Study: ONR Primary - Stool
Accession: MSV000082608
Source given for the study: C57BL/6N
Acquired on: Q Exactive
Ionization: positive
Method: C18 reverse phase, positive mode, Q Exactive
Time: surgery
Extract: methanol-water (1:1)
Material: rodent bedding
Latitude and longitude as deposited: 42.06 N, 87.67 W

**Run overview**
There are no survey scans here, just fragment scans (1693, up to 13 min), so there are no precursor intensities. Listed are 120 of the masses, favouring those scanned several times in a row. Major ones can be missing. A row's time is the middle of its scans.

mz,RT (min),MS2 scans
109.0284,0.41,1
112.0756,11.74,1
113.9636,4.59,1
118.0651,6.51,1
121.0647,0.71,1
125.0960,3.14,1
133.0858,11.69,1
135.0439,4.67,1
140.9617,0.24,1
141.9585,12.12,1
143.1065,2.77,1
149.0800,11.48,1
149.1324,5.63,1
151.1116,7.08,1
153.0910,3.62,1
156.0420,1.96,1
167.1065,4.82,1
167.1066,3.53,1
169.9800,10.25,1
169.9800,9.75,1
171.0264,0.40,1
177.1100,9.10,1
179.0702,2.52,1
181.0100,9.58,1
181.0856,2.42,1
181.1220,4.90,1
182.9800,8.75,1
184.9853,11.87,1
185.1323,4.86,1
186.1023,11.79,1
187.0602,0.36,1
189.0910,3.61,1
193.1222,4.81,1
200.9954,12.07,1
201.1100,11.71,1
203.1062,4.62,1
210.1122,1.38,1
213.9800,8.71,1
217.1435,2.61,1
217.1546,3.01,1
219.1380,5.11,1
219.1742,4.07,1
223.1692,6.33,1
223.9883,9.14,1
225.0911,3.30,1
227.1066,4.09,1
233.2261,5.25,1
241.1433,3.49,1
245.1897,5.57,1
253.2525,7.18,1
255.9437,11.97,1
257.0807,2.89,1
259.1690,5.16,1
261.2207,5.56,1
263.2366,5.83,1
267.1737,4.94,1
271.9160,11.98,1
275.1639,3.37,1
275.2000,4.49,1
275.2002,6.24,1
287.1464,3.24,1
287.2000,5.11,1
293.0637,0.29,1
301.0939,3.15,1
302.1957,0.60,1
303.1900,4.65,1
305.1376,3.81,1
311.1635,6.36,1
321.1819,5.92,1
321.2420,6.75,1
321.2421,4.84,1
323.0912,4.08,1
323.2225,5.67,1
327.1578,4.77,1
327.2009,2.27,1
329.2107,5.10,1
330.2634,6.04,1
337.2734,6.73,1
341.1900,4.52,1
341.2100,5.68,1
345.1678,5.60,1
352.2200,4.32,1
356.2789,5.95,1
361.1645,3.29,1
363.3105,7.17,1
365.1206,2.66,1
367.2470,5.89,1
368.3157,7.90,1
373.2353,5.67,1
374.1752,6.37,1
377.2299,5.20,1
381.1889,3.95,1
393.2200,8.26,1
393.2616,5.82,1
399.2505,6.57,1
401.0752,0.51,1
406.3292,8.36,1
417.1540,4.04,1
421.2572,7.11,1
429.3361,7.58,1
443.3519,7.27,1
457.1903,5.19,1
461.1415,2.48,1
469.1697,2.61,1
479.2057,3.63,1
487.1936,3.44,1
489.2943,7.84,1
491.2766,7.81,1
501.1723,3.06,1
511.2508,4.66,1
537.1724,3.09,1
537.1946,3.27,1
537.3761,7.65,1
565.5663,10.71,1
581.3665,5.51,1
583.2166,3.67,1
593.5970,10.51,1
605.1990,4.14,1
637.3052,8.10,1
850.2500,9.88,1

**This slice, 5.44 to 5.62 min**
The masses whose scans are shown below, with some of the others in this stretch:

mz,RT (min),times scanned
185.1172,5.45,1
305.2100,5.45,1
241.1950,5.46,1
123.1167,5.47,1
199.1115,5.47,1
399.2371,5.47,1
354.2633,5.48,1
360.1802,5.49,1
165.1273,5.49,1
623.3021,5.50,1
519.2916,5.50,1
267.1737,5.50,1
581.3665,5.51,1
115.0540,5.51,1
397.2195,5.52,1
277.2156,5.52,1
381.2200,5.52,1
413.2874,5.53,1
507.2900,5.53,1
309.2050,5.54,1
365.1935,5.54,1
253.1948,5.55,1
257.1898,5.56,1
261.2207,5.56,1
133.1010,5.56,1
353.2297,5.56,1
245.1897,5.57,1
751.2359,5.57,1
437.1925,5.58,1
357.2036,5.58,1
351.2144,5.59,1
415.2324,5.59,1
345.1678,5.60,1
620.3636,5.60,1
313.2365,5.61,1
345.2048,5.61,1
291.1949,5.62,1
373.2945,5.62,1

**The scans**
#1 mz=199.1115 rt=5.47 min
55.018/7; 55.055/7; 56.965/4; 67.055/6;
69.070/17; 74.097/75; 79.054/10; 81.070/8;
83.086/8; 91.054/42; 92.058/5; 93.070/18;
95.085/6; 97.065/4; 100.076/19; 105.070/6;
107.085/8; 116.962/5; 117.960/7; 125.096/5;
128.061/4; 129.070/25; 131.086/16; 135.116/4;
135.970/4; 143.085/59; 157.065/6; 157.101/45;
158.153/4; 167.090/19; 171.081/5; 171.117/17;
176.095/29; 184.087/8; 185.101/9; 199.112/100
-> Ion formula C14H15O+; adduct and structure open.
Annotated peaks:
- 55.018: C3H3O+
- 55.055: C4H7+
- 67.055: C5H7+
- 69.070: C5H9+
- 79.054: C6H7+
- 81.070: C6H9+
- 83.086: C6H11+
- 91.054: C7H7+
- 93.070: C7H9+
- 95.085: C7H11+
- 97.065: C6H9O+
- 105.070: C8H9+ (C6H6O lost)
- 107.085: C8H11+ (C6H4O lost)
- 129.070: C10H9+ (C4H6O lost)
- 131.086: C10H11+ (C4H4O lost)
- 143.085: C11H11+ (C3H4O lost)
- 157.065: C11H9O+ (C3H6 lost)
- 157.101: C12H13+ (C2H2O lost)
- 171.081: C12H11O+ (C2H4 lost)
- 171.117: C13H15+ (CO lost)
- 199.112: C14H15O+ precursor

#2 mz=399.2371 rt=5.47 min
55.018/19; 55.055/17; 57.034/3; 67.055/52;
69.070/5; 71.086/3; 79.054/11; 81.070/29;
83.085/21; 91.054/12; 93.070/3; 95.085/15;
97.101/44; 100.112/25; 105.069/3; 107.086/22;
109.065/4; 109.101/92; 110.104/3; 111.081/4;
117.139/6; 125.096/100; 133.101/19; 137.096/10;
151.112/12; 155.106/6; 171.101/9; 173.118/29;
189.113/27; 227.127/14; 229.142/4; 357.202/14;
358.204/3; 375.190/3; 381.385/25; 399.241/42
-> Low-mass fragments fit 173.118 C9H17O3+, 155.106 C9H15O2+, 151.112 C10H15O+, 137.096 C9H13O+, 133.101 C10H13+, 125.096 C8H13O+, 117.139 C6H17N2+, 109.101 C8H13+, 107.086 C8H11+, 100.112 C6H14N+, 97.101 C7H13+, 95.085 C7H11+, 91.054 C7H7+, 83.085 C6H11+, 81.070 C6H9+, 79.054 C6H7+, 69.070 C5H9+, 67.055 C5H7+, 55.055 C4H7+, 55.018 C3H3O+. Formula: undetermined. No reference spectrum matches.

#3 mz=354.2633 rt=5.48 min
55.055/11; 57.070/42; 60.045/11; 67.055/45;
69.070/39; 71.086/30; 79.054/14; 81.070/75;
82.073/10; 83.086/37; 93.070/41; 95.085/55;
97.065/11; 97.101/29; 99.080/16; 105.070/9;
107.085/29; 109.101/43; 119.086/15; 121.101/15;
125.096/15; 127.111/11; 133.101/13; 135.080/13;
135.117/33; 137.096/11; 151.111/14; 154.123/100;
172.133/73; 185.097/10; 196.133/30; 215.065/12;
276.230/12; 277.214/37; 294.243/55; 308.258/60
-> Ion formula C20H36NO4+; adduct and structure open.
Annotated peaks:
- 55.055: C4H7+
- 57.070: C4H9+
- 60.045: C2H6NO+
- 67.055: C5H7+
- 69.070: C5H9+
- 71.086: C5H11+
- 79.054: C6H7+
- 81.070: C6H9+
- 83.086: C6H11+
- 93.070: C7H9+
- 95.085: C7H11+
- 97.065: C6H9O+
- 97.101: C7H13+
- 99.080: C6H11O+
- 105.070: C8H9+
- 107.085: C8H11+
- 109.101: C8H13+
- 119.086: C9H11+
- 121.101: C9H13+
- 125.096: C8H13O+
- 127.111: C8H15O+
- 133.101: C10H13+
- 135.080: C9H11O+
- 135.117: C10H15+
- 137.096: C9H13O+
- 151.111: C10H15O+
- 154.123: C9H16NO+
- 172.133: C9H18NO2+
- 185.097: C13H13O+
- 196.133: C11H18NO2+
- 294.243: C18H32NO2+ (C2H4O2 lost)
- 308.258: C19H34NO2+ (CH2O2 lost)

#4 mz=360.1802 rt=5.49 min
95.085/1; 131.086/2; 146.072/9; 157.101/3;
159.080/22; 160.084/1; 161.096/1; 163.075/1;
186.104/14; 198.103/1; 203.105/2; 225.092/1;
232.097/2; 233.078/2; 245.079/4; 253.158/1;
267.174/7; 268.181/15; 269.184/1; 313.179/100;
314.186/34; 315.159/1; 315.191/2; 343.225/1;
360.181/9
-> Ion formula probably C20H26NO5+. This ion alone may not settle the call.

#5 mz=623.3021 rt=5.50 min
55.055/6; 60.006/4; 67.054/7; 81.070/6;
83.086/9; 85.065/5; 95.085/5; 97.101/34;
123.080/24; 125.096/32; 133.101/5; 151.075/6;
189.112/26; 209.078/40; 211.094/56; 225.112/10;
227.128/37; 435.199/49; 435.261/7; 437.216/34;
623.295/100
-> Low-mass fragments fit 133.101 C10H13+, 125.096 C8H13O+, 123.080 C8H11O+, 97.101 C7H13+, 95.085 C7H11+, 85.065 C5H9O+, 83.086 C6H11+, 81.070 C6H9+, 67.054 C5H7+, 55.055 C4H7+. Candidate ion formulas, none certain: C30H48NaO12+ 0.20. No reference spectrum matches.

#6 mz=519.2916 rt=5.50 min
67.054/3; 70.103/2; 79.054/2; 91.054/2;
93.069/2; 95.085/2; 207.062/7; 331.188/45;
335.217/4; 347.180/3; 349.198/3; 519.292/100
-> Low-mass fragments fit 95.085 C7H11+, 67.054 C5H7+. Formula: undetermined. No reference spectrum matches.

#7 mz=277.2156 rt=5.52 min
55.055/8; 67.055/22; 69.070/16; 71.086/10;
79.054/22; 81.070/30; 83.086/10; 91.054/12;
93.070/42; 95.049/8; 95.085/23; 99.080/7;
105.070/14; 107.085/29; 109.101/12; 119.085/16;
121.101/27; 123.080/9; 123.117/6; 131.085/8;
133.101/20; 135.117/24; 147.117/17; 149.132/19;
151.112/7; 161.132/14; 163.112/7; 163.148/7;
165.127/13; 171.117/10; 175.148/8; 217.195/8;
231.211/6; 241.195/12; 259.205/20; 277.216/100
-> Ion formula C18H29O2+; adduct and structure open.
Annotated peaks:
- 55.055: C4H7+
- 67.055: C5H7+
- 69.070: C5H9+
- 71.086: C5H11+
- 79.054: C6H7+
- 81.070: C6H9+
- 83.086: C6H11+
- 91.054: C7H7+
- 93.070: C7H9+
- 95.049: C6H7O+
- 95.085: C7H11+
- 99.080: C6H11O+
- 105.070: C8H9+
- 107.085: C8H11+
- 109.101: C8H13+
- 119.085: C9H11+
- 121.101: C9H13+
- 123.080: C8H11O+
- 123.117: C9H15+
- 131.085: C10H11+
- 133.101: C10H13+
- 135.117: C10H15+
- 147.117: C11H15+
- 149.132: C11H17+
- 151.112: C10H15O+
- 161.132: C12H17+
- 163.112: C11H15O+
- 163.148: C12H19+
- 165.127: C11H17O+
- 175.148: C13H19+
- 217.195: C16H25+ (C2H4O2 lost)
- 231.211: C17H27+ (CH2O2 lost)
- 241.195: C18H25+ (2 H2O lost)
- 259.205: C18H27O+ (H2O lost)
- 277.216: C18H29O2+ precursor

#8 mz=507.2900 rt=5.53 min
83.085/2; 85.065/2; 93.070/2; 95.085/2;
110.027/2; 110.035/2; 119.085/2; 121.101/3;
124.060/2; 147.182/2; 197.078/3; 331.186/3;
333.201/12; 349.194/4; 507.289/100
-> Low-mass fragments fit 121.101 C9H13+, 119.085 C9H11+, 110.035 C4H4N3O+, 95.085 C7H11+, 93.070 C7H9+, 85.065 C5H9O+, 83.085 C6H11+. Formula: undetermined. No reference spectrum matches.

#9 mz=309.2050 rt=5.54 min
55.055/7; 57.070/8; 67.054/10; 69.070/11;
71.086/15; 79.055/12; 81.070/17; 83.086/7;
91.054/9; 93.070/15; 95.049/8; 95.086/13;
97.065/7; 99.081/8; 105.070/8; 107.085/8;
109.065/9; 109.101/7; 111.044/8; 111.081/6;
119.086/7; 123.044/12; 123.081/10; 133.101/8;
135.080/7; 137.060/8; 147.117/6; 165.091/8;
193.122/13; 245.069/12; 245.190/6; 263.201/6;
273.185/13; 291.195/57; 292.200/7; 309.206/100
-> Tentatively the lipid FA 18:4;O2 (C18H28O4, [M+H]+).
Annotated peaks:
- 55.055: C4H7+
- 57.070: C4H9+
- 67.054: C5H7+
- 69.070: C5H9+
- 71.086: C5H11+
- 79.055: C6H7+
- 81.070: C6H9+
- 83.086: C6H11+
- 91.054: C7H7+
- 93.070: C7H9+
- 95.049: C6H7O+
- 95.086: C7H11+
- 97.065: C6H9O+
- 99.081: C6H11O+
- 105.070: C8H9+
- 107.085: C8H11+
- 109.065: C7H9O+
- 109.101: C8H13+
- 111.044: C6H7O2+
- 111.081: C7H11O+
- 119.086: C9H11+
- 123.044: C7H7O2+
- 123.081: C8H11O+
- 133.101: C10H13+
- 135.080: C9H11O+
- 137.060: C8H9O2+
- 147.117: C11H15+
- 165.091: C10H13O2+
- 193.122: C12H17O2+
- 245.190: C17H25O+ (CH2O2 + H2O lost)
- 263.201: C17H27O2+ (CH2O2 lost)
- 273.185: C18H25O2+ (2 H2O lost)
- 291.195: C18H27O3+ (H2O lost)
- 309.206: C18H29O4+ precursor

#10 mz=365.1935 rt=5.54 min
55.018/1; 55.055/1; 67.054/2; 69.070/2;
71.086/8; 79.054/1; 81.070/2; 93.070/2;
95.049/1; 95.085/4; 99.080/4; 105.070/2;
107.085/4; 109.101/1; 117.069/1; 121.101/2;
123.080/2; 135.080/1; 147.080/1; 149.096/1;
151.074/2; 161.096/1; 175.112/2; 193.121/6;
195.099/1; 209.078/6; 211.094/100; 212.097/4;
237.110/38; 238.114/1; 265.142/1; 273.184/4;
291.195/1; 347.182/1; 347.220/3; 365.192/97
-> Ion C18H30NaO6+, likely [M+Na]+ of C18H30O6; structure open.
Annotated peaks:
- 71.086: C5H11+
- 95.085: C7H11+
- 209.078: C9H14NaO4+
- 211.094: C9H16NaO4+
- 237.110: C11H18NaO4+
- 273.184: C18H25O2+
- 365.192: C18H30NaO6+ precursor

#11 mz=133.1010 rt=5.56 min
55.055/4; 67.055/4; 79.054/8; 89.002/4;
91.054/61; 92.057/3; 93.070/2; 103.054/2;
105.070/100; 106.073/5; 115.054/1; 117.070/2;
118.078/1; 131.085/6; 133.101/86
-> Ion formula C10H13+; adduct and structure open.
Annotated peaks:
- 55.055: C4H7+ (C6H6 lost)
- 67.055: C5H7+ (C5H6 lost)
- 79.054: C6H7+ (C4H6 lost)
- 91.054: C7H7+ (C3H6 lost)
- 105.070: C8H9+ (C2H4 lost)
- 133.101: C10H13+ precursor

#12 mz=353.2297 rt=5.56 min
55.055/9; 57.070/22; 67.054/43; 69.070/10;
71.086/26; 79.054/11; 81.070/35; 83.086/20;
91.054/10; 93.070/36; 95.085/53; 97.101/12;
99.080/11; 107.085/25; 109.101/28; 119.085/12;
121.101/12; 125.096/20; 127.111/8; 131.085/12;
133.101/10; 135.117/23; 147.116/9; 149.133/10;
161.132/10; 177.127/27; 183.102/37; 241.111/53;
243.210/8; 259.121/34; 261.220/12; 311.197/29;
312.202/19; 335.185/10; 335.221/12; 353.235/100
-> Low-mass fragments fit 149.133 C11H17+, 135.117 C10H15+, 133.101 C10H13+, 131.085 C10H11+, 127.111 C8H15O+, 125.096 C8H13O+, 121.101 C9H13+, 119.085 C9H11+, 109.101 C8H13+, 107.085 C8H11+, 99.080 C6H11O+, 97.101 C7H13+, 95.085 C7H11+, 93.070 C7H9+, 91.054 C7H7+, 83.086 C6H11+, 81.070 C6H9+, 79.054 C6H7+, 71.086 C5H11+, 69.070 C5H9+, 67.054 C5H7+, 57.070 C4H9+, 55.055 C4H7+. Often a marker: 91.054 (benzyl or tropylium); isomers are possible. Formula: undetermined. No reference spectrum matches.

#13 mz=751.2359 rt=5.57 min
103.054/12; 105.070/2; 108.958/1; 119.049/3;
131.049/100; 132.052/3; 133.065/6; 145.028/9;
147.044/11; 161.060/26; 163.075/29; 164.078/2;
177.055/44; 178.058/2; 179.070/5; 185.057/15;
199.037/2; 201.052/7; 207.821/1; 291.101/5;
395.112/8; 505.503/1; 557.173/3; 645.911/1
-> Ion C40H40NaO13+, likely [M+Na]+ of C40H40O13; structure open.
Annotated peaks:
- 103.054: C8H7+
- 131.049: C9H7O+
- 133.065: C9H9O+
- 145.028: C9H5O2+
- 147.044: C9H7O2+
- 161.060: C10H9O2+
- 163.075: C10H11O2+
- 177.055: C10H9O3+
- 179.070: C10H11O3+
- 185.057: C10H10NaO2+
- 201.052: C10H10NaO3+
- 291.101: C19H15O3+
Structure candidates for C40H40O13 [M+Na]+, most likely first:
- COc1cc(C=CC(=O)OCC=Cc2ccc(OC(COC(=O)C=Cc3ccc(O)c(OC)c3)C(O)c3ccc(O)c(OC)c3)c(OC)c2)ccc1O (in silico), p=0.19
- none of these, p=0.81

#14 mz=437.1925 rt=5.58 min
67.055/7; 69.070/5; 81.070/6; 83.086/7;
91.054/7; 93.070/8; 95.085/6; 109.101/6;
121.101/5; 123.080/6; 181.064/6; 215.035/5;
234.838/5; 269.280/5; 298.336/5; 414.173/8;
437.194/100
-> Ion formula probably C24H30NaO6+. This scan alone may not settle the call.
Annotated peaks:
- 67.055: C5H7+
- 69.070: C5H9+
- 81.070: C6H9+
- 83.086: C6H11+
- 91.054: C7H7+
- 93.070: C7H9+
- 95.085: C7H11+
- 109.101: C8H13+
- 121.101: C9H13+
- 123.080: C8H11O+
- 181.064: C13H9O+
- 215.035: C12H7O4+
- 437.194: C24H30NaO6+ precursor

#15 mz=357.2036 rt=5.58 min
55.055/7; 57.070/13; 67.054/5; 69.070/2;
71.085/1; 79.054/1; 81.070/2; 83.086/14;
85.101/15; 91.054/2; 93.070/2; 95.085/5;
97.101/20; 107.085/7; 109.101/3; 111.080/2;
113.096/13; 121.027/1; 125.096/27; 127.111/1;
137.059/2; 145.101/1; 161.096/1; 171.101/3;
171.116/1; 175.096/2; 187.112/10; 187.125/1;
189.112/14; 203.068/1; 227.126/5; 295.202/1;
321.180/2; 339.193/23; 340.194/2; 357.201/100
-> Neutral losses: H2O to 339.193. Candidate ion formulas, none certain: C15H34O7P+ 0.75; C20H30NaO4+ 0.22. The first would be C15H33O7P as [M+H]+. Under C15H34O7P+: assigned ions: 339.193 C15H32O6P+, 203.068 C5H16O6P+, 189.112 C9H17O4+, 187.112 C13H15O+, 175.096 C8H15O4+, 171.101 C9H15O3+, 161.096 C11H13O+, 145.101 C11H13+, 137.059 C8H9O2+, 127.111 C8H15O+, 125.096 C8H13O+, 113.096 C7H13O+, 111.080 C7H11O+, 109.101 C8H13+, 107.085 C8H11+, 97.101 C7H13+, 95.085 C7H11+, 93.070 C7H9+, 91.054 C7H7+, 85.101 C6H13+, 83.086 C6H11+, 81.070 C6H9+, 79.054 C6H7+, 71.085 C5H11+, 69.070 C5H9+, 67.054 C5H7+, 57.070 C4H9+, 55.055 C4H7+. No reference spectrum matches.

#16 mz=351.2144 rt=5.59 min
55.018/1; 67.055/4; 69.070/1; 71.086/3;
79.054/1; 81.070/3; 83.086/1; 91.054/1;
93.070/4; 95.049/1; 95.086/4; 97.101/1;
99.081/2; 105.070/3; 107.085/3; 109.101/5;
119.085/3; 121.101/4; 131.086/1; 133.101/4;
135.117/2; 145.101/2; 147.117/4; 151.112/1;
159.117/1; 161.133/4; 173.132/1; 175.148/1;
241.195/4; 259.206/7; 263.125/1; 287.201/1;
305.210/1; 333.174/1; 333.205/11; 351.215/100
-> Ion formula probably C18H32NaO5+. This ion alone may not settle the call.
Annotated peaks:
- 55.018: C3H3O+
- 67.055: C5H7+
- 69.070: C5H9+
- 71.086: C5H11+
- 79.054: C6H7+
- 81.070: C6H9+
- 83.086: C6H11+
- 91.054: C7H7+
- 93.070: C7H9+
- 95.049: C6H7O+
- 95.086: C7H11+
- 97.101: C7H13+
- 99.081: C6H11O+
- 105.070: C8H9+
- 107.085: C8H11+
- 109.101: C8H13+
- 119.085: C9H11+
- 121.101: C9H13+
- 131.086: C10H11+
- 133.101: C10H13+
- 135.117: C10H15+
- 145.101: C11H13+
- 147.117: C11H15+
- 151.112: C10H15O+
- 159.117: C12H15+
- 161.133: C12H17+
- 173.132: C13H17+
- 175.148: C13H19+
- 259.206: C18H27O+
- 263.125: C13H20NaO4+ (C5H12O lost)
- 351.215: C18H32NaO5+ precursor

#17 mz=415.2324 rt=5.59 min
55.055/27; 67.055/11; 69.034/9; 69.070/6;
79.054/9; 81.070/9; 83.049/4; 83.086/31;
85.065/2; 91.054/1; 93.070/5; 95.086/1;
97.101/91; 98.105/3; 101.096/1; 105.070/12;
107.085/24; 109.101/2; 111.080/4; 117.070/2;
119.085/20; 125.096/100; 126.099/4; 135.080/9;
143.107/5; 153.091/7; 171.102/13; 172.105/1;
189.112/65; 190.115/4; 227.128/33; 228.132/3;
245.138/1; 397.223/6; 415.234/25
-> Ion formula C21H35O8+; adduct and structure open.
Annotated peaks:
- 55.055: C4H7+
- 67.055: C5H7+
- 69.034: C4H5O+
- 69.070: C5H9+
- 79.054: C6H7+
- 81.070: C6H9+
- 83.086: C6H11+
- 93.070: C7H9+
- 97.101: C7H13+
- 105.070: C8H9+
- 107.085: C8H11+
- 119.085: C9H11+
- 125.096: C8H13O+
- 135.080: C9H11O+
- 143.107: C8H15O2+
- 153.091: C9H13O2+
- 171.102: C9H15O3+
- 189.112: C9H17O4+
- 227.128: C12H19O4+
- 397.223: C21H33O7+ (H2O lost)
- 415.234: C21H35O8+ precursor

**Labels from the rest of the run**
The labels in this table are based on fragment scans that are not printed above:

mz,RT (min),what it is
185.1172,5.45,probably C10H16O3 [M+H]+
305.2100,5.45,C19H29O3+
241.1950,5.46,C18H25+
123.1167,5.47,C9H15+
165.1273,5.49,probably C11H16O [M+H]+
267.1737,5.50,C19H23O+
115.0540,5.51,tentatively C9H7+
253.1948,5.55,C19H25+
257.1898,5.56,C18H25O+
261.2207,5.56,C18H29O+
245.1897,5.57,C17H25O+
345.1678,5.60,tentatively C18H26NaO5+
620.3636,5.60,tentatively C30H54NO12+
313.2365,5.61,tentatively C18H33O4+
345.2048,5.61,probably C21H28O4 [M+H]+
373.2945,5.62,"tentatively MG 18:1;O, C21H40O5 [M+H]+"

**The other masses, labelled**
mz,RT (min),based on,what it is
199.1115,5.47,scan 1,C14H15O+
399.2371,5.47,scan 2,no label
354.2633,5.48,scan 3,C20H36NO4+
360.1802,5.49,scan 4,tentatively C20H26NO5+
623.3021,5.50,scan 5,no label
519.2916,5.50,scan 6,no label
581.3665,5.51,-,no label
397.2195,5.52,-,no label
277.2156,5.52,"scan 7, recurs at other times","C18H29O2+ (perhaps background, or a peak's tail)"
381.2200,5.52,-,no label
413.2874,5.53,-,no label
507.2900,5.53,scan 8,no label
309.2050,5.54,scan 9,"tentatively FA 18:4;O2, C18H28O4 [M+H]+"
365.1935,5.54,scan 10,probably C18H30O6 [M+Na]+
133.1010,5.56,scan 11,C10H13+
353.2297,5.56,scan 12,no label
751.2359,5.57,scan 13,probably C40H40O13 [M+Na]+
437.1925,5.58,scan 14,tentatively C24H30NaO6+
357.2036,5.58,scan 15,no label
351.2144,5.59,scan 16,tentatively C18H32NaO5+
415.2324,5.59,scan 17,C21H35O8+
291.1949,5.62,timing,probably [M+H-H2O]+ of the molecule that gives 309.2050 (tentatively FA 18:4;O2)

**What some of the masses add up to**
- At 5.54 min, 2 masses probably come from one molecule, tentatively FA 18:4;O2 (C18H28O4): 309.2050 [M+H]+ and 291.1949 [M+H-H2O]+.